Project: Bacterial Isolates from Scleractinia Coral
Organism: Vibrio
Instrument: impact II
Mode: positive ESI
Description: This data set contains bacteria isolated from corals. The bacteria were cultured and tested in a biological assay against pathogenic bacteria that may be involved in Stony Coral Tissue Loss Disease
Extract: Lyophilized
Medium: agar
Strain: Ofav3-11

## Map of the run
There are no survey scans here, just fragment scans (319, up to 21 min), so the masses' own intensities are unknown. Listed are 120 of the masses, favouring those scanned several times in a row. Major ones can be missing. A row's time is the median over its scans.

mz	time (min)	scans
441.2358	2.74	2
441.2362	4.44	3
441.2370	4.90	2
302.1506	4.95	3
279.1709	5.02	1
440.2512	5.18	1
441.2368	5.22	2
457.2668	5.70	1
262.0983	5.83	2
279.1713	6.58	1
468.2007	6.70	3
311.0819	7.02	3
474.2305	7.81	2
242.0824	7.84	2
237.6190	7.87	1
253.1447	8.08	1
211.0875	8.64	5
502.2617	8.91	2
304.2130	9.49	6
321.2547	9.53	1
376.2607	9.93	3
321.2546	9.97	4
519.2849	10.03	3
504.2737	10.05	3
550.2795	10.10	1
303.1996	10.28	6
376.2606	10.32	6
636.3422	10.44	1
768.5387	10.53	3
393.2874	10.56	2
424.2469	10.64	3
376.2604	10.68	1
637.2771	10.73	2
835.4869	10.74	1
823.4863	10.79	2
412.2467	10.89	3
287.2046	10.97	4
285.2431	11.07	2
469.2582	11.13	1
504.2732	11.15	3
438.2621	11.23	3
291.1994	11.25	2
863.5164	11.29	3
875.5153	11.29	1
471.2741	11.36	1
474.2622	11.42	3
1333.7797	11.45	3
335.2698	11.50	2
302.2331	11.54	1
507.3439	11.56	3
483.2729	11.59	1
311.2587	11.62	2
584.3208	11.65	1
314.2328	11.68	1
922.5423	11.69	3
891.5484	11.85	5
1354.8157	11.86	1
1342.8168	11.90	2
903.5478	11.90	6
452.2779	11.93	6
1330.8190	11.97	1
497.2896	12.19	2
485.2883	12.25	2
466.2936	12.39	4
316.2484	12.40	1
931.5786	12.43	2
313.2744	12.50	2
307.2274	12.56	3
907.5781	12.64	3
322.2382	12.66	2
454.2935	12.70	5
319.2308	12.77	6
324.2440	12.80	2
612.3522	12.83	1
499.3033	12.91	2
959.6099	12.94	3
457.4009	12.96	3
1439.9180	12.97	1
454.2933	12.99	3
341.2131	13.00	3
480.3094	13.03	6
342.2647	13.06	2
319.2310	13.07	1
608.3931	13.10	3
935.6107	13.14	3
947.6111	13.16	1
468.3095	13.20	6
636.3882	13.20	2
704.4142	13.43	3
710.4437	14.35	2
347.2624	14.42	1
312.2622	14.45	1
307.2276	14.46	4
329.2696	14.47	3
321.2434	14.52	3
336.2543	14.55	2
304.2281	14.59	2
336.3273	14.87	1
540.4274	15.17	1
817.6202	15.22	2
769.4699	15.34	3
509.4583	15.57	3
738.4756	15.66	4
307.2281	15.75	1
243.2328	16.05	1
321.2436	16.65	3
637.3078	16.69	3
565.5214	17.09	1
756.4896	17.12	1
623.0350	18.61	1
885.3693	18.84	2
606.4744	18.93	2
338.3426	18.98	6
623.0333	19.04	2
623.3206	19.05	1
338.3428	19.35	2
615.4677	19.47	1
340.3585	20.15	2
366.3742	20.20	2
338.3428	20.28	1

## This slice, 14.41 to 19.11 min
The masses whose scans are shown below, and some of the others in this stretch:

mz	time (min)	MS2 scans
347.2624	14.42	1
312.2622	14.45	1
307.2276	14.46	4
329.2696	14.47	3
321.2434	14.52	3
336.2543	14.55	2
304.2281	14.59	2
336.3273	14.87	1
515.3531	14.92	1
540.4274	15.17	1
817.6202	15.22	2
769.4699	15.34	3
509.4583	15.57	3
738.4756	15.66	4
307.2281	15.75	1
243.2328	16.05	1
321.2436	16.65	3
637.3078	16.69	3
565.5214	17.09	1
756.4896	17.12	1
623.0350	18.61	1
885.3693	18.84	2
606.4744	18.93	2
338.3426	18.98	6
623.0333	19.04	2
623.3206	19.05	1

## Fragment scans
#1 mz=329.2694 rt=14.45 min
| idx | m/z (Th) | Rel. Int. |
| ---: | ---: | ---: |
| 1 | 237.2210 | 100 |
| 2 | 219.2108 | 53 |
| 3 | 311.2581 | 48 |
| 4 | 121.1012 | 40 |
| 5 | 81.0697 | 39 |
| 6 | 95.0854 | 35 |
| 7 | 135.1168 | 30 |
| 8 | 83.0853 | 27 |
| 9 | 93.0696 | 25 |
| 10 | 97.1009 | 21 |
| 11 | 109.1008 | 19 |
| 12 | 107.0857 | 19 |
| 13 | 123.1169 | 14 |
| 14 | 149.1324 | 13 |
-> Likely formula C19H36O4 ([M+H]+, ion C19H37O4+). Likely class: Glycerolipids.
Annotated peaks: 311.2581 C19H35O3+ (loss of H2O) | 237.2210 C16H29O+ (loss of C3H8O3) | 219.2108 C16H27+ | 149.1324 C11H17+ | 135.1168 C10H15+ | 123.1169 C9H15+ | 121.1012 C9H13+ | 109.1008 C8H13+ | 107.0857 C8H11+ | 97.1009 C7H13+ | 95.0854 C7H11+ | 93.0696 C7H9+ | 83.0853 C6H11+ | 81.0697 C6H9+

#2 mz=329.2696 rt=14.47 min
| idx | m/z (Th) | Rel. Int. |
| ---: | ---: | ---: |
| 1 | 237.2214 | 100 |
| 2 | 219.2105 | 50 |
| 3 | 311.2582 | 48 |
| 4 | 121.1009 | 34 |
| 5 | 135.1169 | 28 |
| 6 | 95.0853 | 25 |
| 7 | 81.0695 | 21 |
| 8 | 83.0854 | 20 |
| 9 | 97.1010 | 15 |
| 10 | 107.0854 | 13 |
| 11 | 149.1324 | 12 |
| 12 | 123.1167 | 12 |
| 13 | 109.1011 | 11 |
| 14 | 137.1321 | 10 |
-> Probably MG 16:1, C19H36O4, as [M+H]+.
Annotated peaks: 311.2582 C19H35O3+ (loss of H2O) | 237.2214 C16H29O+ (loss of C3H8O3) | 219.2105 C16H27+ | 149.1324 C11H17+ | 137.1321 C10H17+ (loss of C9H20O4) | 135.1169 C10H15+ | 123.1167 C9H15+ | 121.1009 C9H13+ | 109.1011 C8H13+ | 107.0854 C8H11+ | 97.1010 C7H13+ | 95.0853 C7H11+ | 83.0854 C6H11+ | 81.0695 C6H9+

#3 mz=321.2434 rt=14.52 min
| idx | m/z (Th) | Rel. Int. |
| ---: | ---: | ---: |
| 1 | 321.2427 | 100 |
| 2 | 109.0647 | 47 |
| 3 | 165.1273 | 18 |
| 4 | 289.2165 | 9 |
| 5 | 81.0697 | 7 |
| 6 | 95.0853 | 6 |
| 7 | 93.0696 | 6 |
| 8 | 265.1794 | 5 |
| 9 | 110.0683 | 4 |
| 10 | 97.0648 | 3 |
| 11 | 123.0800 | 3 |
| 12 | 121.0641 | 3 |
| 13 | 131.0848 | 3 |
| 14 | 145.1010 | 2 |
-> The ion is C20H33O3+.
Annotated peaks: 321.2427 C20H33O3+ precursor | 289.2165 C19H29O2+ (loss of CH4O) | 265.1794 C16H25O3+ (loss of C4H8) | 165.1273 C11H17O+ (loss of C9H16O2) | 145.1010 C11H13+ (loss of C9H20O3) | 131.0848 C10H11+ (loss of C10H22O3) | 123.0800 C8H11O+ (loss of C12H22O2) | 121.0641 C8H9O+ | 109.0647 C7H9O+ | 97.0648 C6H9O+ | 95.0853 C7H11+ | 93.0696 C7H9+ | 81.0697 C6H9+

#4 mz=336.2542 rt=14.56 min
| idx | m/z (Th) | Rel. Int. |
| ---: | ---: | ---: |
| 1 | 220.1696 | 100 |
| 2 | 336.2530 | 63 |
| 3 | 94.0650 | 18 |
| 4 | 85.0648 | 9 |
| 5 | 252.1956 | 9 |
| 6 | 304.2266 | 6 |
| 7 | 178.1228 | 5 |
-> Likely formula C20H33NO3 ([M+H]+, ion C20H34NO3+).
Annotated peaks: 336.2530 C20H34NO3+ precursor | 304.2266 C19H30NO2+ (loss of CH4O) | 252.1956 C15H26NO2+ (loss of C5H8O) | 220.1696 C14H22NO+ (loss of C6H12O2) | 178.1228 C11H16NO+ (loss of C9H18O2) | 94.0650 C6H8N+ | 85.0648 C5H9O+

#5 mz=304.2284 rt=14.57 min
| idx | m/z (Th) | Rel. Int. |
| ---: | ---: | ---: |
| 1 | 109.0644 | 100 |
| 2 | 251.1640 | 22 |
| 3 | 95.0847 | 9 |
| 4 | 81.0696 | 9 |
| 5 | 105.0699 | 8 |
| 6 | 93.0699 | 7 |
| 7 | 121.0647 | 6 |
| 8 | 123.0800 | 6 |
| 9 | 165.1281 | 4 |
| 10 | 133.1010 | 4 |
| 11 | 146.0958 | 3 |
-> The ion is C19H30NO2+. A better scan would help confirm this.
Annotated peaks: 165.1281 C11H17O+ (loss of C8H13NO) | 133.1010 C10H13+ (loss of C9H17NO2) | 123.0800 C8H11O+ (loss of C11H19NO) | 121.0647 C8H9O+ (loss of C11H21NO) | 109.0644 C7H9O+ (loss of C12H21NO) | 105.0699 C8H9+ (loss of C11H21NO2) | 95.0847 C7H11+ | 93.0699 C7H9+ | 81.0696 C6H9+

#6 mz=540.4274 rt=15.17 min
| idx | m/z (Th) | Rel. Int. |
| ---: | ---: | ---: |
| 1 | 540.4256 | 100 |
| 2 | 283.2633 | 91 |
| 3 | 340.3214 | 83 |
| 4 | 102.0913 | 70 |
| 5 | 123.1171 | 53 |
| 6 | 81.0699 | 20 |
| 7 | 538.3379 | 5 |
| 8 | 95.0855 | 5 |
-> The ion is C31H58NO6+.
Annotated peaks: 540.4256 C31H58NO6+ precursor | 340.3214 C21H42NO2+ | 283.2633 C18H35O2+ | 123.1171 C9H15+ | 102.0913 C5H12NO+ | 95.0855 C7H11+ | 81.0699 C6H9+

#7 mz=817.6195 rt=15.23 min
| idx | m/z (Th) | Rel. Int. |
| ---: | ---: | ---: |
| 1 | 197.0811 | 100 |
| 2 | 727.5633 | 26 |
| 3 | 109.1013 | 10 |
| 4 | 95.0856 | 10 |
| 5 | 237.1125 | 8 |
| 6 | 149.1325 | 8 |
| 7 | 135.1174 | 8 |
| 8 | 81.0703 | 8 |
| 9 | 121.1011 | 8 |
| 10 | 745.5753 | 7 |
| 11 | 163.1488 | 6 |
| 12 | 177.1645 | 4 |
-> Low-mass fragments fit 149.1325 C11H17+, 121.1011 C9H13+, 109.1013 C8H13+, 95.0856 C7H11+, 81.0703 C6H9+. No confident formula. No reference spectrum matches.

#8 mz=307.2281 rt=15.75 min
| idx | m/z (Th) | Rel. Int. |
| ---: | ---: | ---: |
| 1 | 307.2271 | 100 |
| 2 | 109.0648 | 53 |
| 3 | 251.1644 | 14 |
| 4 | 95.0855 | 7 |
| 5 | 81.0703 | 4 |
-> Best ion formula, uncertain: C19H31O3+.
Annotated peaks: 307.2271 C19H31O3+ precursor | 251.1644 C15H23O3+ (loss of C4H8) | 109.0648 C7H9O+ (loss of C12H22O2) | 95.0855 C7H11+ | 81.0703 C6H9+

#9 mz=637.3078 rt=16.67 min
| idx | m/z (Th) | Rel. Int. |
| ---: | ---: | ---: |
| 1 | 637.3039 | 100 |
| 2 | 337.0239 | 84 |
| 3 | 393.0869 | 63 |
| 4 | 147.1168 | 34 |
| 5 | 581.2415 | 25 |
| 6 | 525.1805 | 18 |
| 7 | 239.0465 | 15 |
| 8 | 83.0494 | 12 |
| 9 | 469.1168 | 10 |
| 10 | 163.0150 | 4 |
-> [M+H]+ of C33H50O8P2; best candidate, uncertain: CC(C)(C)c1ccc(OP2(=O)OCC3(CO2)COP(=O)(Oc2ccc(C(C)(C)C)cc2C(C)(C)C)OC3)c(C(C)(C)C)c1.
Chance of each structure for C33H50O8P2 [M+H]+: CC(C)(C)c1ccc(OP2(=O)OCC3(CO2)COP(=O)(Oc2ccc(C(C)(C)C)cc2C(C)(C)C)OC3)c(C(C)(C)C)c1, p=0.64 | other, p=0.36
Annotated peaks: 637.3039 C33H51O8P2+ precursor | 581.2415 C29H43O8P2+ (loss of C4H8) | 525.1805 C25H35O8P2+ (loss of C8H16) | 469.1168 C21H27O8P2+ (loss of C12H24) | 393.0869 C15H23O8P2+ | 337.0239 C11H15O8P2+ | 239.0465 C11H12O4P+ | 163.0150 C5H8O4P+ | 147.1168 C11H15+ | 83.0494 C5H7O+

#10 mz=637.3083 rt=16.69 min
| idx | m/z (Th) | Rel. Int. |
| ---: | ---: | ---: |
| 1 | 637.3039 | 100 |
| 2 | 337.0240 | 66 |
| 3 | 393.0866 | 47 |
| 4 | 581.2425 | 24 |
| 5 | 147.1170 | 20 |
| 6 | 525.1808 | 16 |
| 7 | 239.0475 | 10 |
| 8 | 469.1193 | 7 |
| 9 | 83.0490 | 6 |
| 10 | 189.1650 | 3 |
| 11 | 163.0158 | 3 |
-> [M+H]+ of C33H50O8P2; best candidate, uncertain: CC(C)(C)c1ccc(OP2(=O)OCC3(CO2)COP(=O)(Oc2ccc(C(C)(C)C)cc2C(C)(C)C)OC3)c(C(C)(C)C)c1.
Chance of each structure for C33H50O8P2 [M+H]+: CC(C)(C)c1ccc(OP2(=O)OCC3(CO2)COP(=O)(Oc2ccc(C(C)(C)C)cc2C(C)(C)C)OC3)c(C(C)(C)C)c1, p=0.64 | other, p=0.36
Annotated peaks: 637.3039 C33H51O8P2+ precursor | 581.2425 C29H43O8P2+ (loss of C4H8) | 525.1808 C25H35O8P2+ (loss of C8H16) | 393.0866 C15H23O8P2+ | 337.0240 C11H15O8P2+ | 147.1170 C11H15+ | 83.0490 C5H7O+

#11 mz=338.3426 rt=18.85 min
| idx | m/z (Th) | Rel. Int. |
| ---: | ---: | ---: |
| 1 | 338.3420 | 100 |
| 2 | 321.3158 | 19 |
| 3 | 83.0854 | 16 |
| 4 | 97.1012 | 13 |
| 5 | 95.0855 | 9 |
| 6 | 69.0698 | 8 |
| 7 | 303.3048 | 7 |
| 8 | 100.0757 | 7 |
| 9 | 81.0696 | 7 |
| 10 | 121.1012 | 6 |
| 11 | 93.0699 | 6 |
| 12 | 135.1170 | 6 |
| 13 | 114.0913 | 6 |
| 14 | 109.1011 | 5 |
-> Likely formula C22H43NO ([M+H]+, ion C22H44NO+).
Annotated peaks: 338.3420 C22H44NO+ precursor | 321.3158 C22H41O+ (loss of NH3) | 303.3048 C22H39+ (loss of H2O + NH3) | 135.1170 C10H15+ | 121.1012 C9H13+ | 114.0913 C6H12NO+ | 109.1011 C8H13+ | 100.0757 C5H10NO+ | 97.1012 C7H13+ | 95.0855 C7H11+ | 93.0699 C7H9+ | 83.0854 C6H11+ | 81.0696 C6H9+ | 69.0698 C5H9+

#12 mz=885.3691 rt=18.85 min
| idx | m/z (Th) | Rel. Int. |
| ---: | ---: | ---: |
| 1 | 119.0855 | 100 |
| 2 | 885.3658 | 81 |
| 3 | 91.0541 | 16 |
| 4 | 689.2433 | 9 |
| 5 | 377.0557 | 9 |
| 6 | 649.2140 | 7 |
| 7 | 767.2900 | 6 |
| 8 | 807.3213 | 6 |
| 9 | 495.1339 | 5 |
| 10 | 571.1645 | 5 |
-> Low-mass fragments fit 119.0855 C9H11+, 91.0541 C7H7+. Often a marker: 91.0541 (benzyl or tropylium); isomers are possible. No confident formula. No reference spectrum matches.

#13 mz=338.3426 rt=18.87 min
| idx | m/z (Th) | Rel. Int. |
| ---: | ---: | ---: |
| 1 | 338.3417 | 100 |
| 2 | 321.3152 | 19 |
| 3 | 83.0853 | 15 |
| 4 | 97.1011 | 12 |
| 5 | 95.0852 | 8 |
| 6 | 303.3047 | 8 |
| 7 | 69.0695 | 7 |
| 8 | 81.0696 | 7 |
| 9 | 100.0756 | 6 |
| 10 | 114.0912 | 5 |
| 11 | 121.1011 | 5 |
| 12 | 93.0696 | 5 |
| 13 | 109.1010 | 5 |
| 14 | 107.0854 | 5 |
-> Likely formula C22H43NO ([M+H]+, ion C22H44NO+).
Annotated peaks: 338.3417 C22H44NO+ precursor | 321.3152 C22H41O+ (loss of NH3) | 303.3047 C22H39+ (loss of H2O + NH3) | 121.1011 C9H13+ | 114.0912 C6H12NO+ | 109.1010 C8H13+ | 107.0854 C8H11+ | 100.0756 C5H10NO+ | 97.1011 C7H13+ | 95.0852 C7H11+ | 93.0696 C7H9+ | 83.0853 C6H11+ | 81.0696 C6H9+ | 69.0695 C5H9+

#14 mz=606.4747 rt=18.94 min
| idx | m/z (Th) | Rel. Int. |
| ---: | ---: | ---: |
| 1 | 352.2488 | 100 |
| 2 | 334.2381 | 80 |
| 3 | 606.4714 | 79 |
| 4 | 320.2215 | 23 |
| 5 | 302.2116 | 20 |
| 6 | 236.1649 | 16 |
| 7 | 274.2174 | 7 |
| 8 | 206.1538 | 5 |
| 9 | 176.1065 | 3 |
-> Candidate ion formulas, none certain: C36H64NO6+ 0.86. If C36H64NO6+: assigned ions: 352.2488 C20H34NO4+, 334.2381 C20H32NO3+, 320.2215 C19H30NO3+, 302.2116 C19H28NO2+, 236.1649 C14H22NO2+, 206.1538 C13H20NO+. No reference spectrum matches.

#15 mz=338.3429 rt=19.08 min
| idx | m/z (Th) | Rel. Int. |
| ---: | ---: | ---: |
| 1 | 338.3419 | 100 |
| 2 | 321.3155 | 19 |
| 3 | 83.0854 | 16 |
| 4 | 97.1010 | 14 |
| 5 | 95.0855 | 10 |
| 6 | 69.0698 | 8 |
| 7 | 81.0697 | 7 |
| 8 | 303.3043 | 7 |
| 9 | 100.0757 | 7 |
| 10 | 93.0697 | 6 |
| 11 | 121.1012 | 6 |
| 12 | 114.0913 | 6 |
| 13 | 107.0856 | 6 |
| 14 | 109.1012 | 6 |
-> Likely formula C22H43NO ([M+H]+, ion C22H44NO+).
Annotated peaks: 338.3419 C22H44NO+ precursor | 321.3155 C22H41O+ (loss of NH3) | 303.3043 C22H39+ (loss of H2O + NH3) | 121.1012 C9H13+ | 114.0913 C6H12NO+ | 109.1012 C8H13+ | 107.0856 C8H11+ | 100.0757 C5H10NO+ | 97.1010 C7H13+ | 95.0855 C7H11+ | 93.0697 C7H9+ | 83.0854 C6H11+ | 81.0697 C6H9+ | 69.0698 C5H9+

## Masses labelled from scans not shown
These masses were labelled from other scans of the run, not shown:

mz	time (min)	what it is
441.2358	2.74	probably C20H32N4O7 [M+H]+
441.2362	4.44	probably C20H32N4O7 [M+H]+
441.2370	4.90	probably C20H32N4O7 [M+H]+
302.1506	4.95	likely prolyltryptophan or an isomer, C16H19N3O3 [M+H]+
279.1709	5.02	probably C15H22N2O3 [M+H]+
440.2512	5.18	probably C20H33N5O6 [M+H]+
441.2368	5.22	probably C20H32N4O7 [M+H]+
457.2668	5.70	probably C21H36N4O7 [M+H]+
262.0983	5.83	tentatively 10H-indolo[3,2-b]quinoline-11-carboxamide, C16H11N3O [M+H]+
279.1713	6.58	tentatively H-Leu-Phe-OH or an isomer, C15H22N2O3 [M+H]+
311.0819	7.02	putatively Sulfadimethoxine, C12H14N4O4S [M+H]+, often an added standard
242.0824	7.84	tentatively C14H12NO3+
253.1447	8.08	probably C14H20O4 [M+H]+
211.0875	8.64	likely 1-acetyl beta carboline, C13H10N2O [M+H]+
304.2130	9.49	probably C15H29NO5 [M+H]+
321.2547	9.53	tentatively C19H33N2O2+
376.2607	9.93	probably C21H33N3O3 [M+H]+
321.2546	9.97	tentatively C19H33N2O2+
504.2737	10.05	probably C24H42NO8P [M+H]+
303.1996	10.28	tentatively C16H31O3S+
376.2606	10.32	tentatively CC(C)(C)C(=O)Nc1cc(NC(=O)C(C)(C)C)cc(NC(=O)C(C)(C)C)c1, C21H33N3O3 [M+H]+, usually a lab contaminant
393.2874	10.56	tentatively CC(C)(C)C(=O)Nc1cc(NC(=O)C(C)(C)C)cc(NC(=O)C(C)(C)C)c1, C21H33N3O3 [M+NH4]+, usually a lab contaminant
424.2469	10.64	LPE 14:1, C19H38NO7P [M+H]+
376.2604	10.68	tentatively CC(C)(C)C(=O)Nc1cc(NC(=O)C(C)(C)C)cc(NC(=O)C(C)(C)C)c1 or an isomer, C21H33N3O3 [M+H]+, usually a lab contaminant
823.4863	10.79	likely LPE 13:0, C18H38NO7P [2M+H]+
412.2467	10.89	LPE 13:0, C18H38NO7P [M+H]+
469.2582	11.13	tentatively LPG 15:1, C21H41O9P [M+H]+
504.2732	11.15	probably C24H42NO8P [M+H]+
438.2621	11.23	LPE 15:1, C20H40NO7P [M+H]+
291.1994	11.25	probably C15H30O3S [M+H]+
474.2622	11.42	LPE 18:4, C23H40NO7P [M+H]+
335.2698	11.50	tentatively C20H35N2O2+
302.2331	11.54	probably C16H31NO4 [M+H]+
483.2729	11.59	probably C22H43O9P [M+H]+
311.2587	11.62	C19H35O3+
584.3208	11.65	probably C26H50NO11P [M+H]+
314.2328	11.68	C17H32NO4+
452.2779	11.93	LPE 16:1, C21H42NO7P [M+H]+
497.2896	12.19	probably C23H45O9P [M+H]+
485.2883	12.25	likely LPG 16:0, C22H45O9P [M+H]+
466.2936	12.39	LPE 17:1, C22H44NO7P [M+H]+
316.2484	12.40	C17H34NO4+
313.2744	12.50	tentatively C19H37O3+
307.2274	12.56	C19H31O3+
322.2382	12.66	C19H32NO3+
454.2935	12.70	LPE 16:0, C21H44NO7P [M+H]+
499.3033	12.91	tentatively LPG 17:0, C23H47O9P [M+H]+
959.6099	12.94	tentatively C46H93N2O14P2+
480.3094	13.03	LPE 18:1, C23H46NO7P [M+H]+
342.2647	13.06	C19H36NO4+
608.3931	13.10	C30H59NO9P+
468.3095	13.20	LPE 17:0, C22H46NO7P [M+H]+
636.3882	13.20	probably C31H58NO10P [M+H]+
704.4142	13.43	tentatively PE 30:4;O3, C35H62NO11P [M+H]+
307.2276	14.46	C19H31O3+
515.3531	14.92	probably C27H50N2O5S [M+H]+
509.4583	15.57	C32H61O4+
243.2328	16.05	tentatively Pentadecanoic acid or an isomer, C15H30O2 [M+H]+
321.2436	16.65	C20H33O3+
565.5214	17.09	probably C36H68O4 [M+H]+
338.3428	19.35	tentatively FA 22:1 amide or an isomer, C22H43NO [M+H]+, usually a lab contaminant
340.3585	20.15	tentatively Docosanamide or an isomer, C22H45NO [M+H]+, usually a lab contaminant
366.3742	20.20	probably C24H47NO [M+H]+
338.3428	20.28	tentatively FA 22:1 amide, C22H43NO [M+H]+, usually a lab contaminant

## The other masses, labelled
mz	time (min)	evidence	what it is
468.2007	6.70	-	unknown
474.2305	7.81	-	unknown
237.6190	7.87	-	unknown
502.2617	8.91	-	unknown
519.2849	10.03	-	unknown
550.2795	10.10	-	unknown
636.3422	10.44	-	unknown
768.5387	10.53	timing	probably [2M+NH4]+ of the molecule that gives 393.2874 (C21H33N3O3), usually a lab contaminant
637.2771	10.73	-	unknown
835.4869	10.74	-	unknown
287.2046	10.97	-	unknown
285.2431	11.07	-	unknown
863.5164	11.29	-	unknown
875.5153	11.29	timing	probably [2M+H]+ of the molecule that gives 438.2621 (LPE 15:1)
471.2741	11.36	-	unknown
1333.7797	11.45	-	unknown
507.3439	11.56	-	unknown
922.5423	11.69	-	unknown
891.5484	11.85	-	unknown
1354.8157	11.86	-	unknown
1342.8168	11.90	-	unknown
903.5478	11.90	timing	probably [2M+H]+ of the molecule that gives 452.2779 (LPE 16:1)
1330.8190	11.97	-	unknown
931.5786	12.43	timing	probably [2M+H]+ of the molecule that gives 466.2936 (LPE 17:1)
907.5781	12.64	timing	probably [2M+H]+ of the molecule that gives 454.2935 (LPE 16:0)
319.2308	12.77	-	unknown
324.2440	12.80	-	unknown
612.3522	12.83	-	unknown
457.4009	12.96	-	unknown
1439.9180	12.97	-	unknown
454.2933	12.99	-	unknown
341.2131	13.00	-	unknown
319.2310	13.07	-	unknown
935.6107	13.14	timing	probably [2M+H]+ of the molecule that gives 468.3095 (LPE 17:0)
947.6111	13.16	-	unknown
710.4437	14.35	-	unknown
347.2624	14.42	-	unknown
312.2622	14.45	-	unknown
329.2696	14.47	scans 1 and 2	likely MG 16:1, C19H36O4 [M+H]+
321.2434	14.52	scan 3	C20H33O3+
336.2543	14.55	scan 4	probably C20H33NO3 [M+H]+
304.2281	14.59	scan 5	probably C19H30NO2+
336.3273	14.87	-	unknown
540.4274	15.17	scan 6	C31H58NO6+
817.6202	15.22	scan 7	unknown
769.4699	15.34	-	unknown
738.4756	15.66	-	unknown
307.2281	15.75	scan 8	tentatively C19H31O3+
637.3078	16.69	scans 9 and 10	tentatively CC(C)(C)c1ccc(OP2(=O)OCC3(CO2)COP(=O)(Oc2ccc(C(C)(C)C)cc2C(C)(C)C)OC3)c(C(C)(C)C)c1, C33H50O8P2 [M+H]+, usually a lab contaminant
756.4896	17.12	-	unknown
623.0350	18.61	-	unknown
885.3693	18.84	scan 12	unknown
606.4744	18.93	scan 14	unknown
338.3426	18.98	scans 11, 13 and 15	probably C22H43NO [M+H]+
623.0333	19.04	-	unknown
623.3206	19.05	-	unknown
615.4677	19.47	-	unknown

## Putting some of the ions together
- At 10.56 min, 2 masses probably come from one molecule, tentatively CC(C)(C)C(=O)Nc1cc(NC(=O)C(C)(C)C)cc(NC(=O)C(C)(C)C)c1 (C21H33N3O3), usually a lab contaminant: 393.2874 [M+NH4]+ and 768.5387 [2M+NH4]+.
- At 11.23 min, 2 masses probably come from one molecule, LPE 15:1 (C20H40NO7P): 438.2621 [M+H]+ and 875.5153 [2M+H]+.
- At 11.93 min, 2 masses probably come from one molecule, LPE 16:1 (C21H42NO7P): 452.2779 [M+H]+ and 903.5478 [2M+H]+.
- At 12.39 min, 2 masses probably come from one molecule, LPE 17:1 (C22H44NO7P): 466.2936 [M+H]+ and 931.5786 [2M+H]+.
- At 12.70 min, 2 masses probably come from one molecule, LPE 16:0 (C21H44NO7P): 454.2935 [M+H]+ and 907.5781 [2M+H]+.
- At 13.20 min, 2 masses probably come from one molecule, LPE 17:0 (C22H46NO7P): 468.3095 [M+H]+ and 935.6107 [2M+H]+.